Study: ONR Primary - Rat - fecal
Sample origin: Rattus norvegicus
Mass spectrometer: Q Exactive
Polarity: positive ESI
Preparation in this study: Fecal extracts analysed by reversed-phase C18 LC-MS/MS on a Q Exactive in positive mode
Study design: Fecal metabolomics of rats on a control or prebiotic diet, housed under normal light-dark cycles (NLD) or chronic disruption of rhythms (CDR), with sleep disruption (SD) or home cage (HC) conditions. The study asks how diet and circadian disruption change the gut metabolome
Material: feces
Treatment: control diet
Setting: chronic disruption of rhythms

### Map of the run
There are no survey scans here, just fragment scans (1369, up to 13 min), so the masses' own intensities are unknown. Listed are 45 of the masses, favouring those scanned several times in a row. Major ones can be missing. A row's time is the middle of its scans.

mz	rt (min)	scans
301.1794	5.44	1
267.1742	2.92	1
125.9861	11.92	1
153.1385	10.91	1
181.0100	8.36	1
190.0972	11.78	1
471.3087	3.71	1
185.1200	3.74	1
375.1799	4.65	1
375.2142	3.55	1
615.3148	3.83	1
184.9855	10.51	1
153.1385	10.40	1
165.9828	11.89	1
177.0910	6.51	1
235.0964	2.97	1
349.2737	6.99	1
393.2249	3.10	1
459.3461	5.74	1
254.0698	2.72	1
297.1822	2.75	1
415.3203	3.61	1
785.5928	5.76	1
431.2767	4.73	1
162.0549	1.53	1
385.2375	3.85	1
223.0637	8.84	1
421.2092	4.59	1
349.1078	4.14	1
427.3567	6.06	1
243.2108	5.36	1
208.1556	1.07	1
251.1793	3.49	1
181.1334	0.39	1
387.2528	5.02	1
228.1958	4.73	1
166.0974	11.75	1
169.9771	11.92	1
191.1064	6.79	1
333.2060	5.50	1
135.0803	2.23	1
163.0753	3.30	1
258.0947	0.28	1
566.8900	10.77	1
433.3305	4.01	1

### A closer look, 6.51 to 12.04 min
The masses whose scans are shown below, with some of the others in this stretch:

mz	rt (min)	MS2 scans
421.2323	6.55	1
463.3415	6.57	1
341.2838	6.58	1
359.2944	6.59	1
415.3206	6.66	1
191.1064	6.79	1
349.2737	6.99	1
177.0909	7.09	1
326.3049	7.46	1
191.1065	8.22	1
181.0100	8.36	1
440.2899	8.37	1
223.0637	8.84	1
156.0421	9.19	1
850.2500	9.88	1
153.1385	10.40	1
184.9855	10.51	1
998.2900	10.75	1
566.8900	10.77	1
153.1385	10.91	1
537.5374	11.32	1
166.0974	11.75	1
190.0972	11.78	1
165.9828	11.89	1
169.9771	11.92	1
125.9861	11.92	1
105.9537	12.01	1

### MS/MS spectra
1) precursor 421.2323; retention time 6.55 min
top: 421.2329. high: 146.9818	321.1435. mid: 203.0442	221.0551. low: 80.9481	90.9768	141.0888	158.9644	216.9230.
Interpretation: C18H39NaO7P+; most likely C18H39O7P as [M+Na]+. No structure assigned. Estimated probability 0.99.
Structure candidates for C18H39O7P [M+Na]+, most likely first:
0.17 Tri(butoxyethyl)phosphate, CCCCOCCOP(=O)(OCCOCCCC)OCCOCCCC
0.83 not listed
Peak formulas, by exact mass:
146.9818: C2H5NaO4P+
203.0442: C6H13NaO4P+
221.0551: C6H15NaO5P+
321.1435: C12H27NaO6P+
421.2329: C18H39NaO7P+ precursor

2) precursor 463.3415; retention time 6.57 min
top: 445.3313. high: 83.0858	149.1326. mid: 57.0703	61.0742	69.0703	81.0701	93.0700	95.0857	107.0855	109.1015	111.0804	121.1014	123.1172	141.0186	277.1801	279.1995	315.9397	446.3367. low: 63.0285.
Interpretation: The ion is C28H47O5+. Estimated probability 1.00.
Peak formulas, by exact mass:
57.0703: C4H9+
69.0703: C5H9+
81.0701: C6H9+
83.0858: C6H11+
93.0700: C7H9+
95.0857: C7H11+
107.0855: C8H11+
109.1015: C8H13+
111.0804: C7H11O+
121.1014: C9H13+
123.1172: C9H15+
141.0186: C6H5O4+
149.1326: C11H17+
277.1801: C17H25O3+
445.3313: C28H45O4+ loss of H2O

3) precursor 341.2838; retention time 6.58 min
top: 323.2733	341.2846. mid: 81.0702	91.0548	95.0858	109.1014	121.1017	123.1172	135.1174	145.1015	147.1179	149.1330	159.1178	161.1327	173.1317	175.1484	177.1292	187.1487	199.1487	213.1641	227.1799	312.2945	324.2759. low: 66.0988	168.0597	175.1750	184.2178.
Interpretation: The ion is C24H37O+. Estimated probability 1.00. Class: Steroids and steroid derivatives.
Peak formulas, by exact mass:
81.0702: C6H9+
91.0548: C7H7+
95.0858: C7H11+
109.1014: C8H13+
121.1017: C9H13+
123.1172: C9H15+
135.1174: C10H15+
145.1015: C11H13+
147.1179: C11H15+
149.1330: C11H17+
159.1178: C12H15+
161.1327: C12H17+
173.1317: C13H17+
175.1484: C13H19+
187.1487: C14H19+
199.1487: C15H19+
213.1641: C16H21+
227.1799: C17H23+
323.2733: C24H35+ loss of H2O
341.2846: C24H37O+ precursor

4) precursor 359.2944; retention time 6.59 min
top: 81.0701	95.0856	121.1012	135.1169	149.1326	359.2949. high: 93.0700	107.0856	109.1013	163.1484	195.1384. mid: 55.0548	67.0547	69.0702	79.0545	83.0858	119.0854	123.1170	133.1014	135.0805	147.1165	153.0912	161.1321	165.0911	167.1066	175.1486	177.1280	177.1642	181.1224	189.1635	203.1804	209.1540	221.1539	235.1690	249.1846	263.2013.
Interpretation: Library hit: Lithocholic acid; C24H40O3; [M+H-H2O]+; CC(CCC(=O)O)C1CCC2C3CCC4CC(O)CCC4(C)C3CCC12C.
Peak formulas, by exact mass:
55.0548: C4H7+
67.0547: C5H7+
69.0702: C5H9+
79.0545: C6H7+
81.0701: C6H9+
83.0858: C6H11+
93.0700: C7H9+
95.0856: C7H11+
107.0856: C8H11+
109.1013: C8H13+
119.0854: C9H11+
121.1012: C9H13+
123.1170: C9H15+
133.1014: C10H13+
135.0805: C9H11O+
135.1169: C10H15+
147.1165: C11H15+
149.1326: C11H17+
153.0912: C9H13O2+
161.1321: C12H17+
163.1484: C12H19+
167.1066: C10H15O2+
175.1486: C13H19+
177.1280: C12H17O+
177.1642: C13H21+
181.1224: C11H17O2+
189.1635: C14H21+
195.1384: C12H19O2+
203.1804: C15H23+
209.1540: C13H21O2+
221.1539: C14H21O2+
235.1690: C15H23O2+
249.1846: C16H25O2+
263.2013: C17H27O2+ loss of C7H12
359.2949: C24H39O2+ precursor

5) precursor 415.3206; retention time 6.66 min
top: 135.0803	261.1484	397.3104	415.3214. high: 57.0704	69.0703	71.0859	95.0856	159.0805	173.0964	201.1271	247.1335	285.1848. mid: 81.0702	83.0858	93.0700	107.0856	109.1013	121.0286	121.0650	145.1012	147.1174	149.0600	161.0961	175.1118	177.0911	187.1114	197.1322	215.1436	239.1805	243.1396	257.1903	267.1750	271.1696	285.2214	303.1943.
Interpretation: The ion is C27H43O3+. Estimated probability 0.99.
Peak formulas, by exact mass:
57.0704: C4H9+
69.0703: C5H9+
71.0859: C5H11+
81.0702: C6H9+
83.0858: C6H11+
93.0700: C7H9+
95.0856: C7H11+
107.0856: C8H11+
109.1013: C8H13+
121.0286: C7H5O2+
121.0650: C8H9O+
135.0803: C9H11O+
145.1012: C11H13+
147.1174: C11H15+
149.0600: C9H9O2+
159.0805: C11H11O+
161.0961: C11H13O+
173.0964: C12H13O+
175.1118: C12H15O+
177.0911: C11H13O2+
187.1114: C13H15O+
197.1322: C15H17+
201.1271: C14H17O+
215.1436: C15H19O+
239.1805: C18H23+
247.1335: C15H19O3+
257.1903: C18H25O+
261.1484: C16H21O3+
271.1696: C18H23O2+
285.1848: C19H25O2+
285.2214: C20H29O+
397.3104: C27H41O2+ loss of H2O
415.3214: C27H43O3+ precursor

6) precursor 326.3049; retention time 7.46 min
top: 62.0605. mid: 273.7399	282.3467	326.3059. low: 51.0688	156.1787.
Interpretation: NAE 18:1, C20H39NO2, [M+H]+; N-acylethanolamine by its class-specific fragments. The chain is known only by its carbons and double bonds.
Peak formulas, by exact mass:
62.0605: C2H8NO+
326.3059: C20H40NO2+ precursor

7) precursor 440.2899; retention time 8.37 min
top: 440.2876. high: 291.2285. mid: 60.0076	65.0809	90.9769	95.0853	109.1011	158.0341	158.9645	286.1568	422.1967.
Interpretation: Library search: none. No confident formula. By mass alone: 109.1011 C8H13+, 95.0853 C7H11+.

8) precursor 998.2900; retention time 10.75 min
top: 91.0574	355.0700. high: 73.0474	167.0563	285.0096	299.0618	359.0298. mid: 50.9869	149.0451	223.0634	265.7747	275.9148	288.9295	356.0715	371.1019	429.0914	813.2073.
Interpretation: Reads as siloxane background ion. Estimated probability 0.95.

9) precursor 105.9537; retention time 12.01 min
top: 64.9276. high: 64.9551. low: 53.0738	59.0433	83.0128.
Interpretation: Reads as inorganic or metal-containing ion. Estimated probability 0.80.

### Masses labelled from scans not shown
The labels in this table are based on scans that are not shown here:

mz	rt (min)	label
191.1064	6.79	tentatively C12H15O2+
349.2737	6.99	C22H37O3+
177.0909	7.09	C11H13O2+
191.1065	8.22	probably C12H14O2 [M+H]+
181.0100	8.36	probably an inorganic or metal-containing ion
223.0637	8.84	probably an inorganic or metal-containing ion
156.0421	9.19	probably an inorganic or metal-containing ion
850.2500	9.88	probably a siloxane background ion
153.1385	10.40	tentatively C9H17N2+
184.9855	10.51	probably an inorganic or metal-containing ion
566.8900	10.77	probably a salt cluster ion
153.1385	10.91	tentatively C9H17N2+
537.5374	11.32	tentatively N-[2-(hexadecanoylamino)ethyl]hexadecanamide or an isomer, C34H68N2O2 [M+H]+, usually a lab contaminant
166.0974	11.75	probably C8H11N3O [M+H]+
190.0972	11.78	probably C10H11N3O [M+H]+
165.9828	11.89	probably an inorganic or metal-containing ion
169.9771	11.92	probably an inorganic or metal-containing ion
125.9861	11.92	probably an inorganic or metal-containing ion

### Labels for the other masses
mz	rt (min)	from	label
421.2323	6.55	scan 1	probably C18H39O7P [M+Na]+
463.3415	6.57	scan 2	C28H47O5+
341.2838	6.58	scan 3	C24H37O+
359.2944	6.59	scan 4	putatively Lithocholic acid, C24H40O3 [M+H-H2O]+
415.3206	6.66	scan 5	C27H43O3+
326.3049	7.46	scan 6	NAE 18:1, C20H39NO2 [M+H]+
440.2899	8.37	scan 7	unassigned
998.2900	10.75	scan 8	probably a siloxane background ion
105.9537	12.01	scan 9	probably an inorganic or metal-containing ion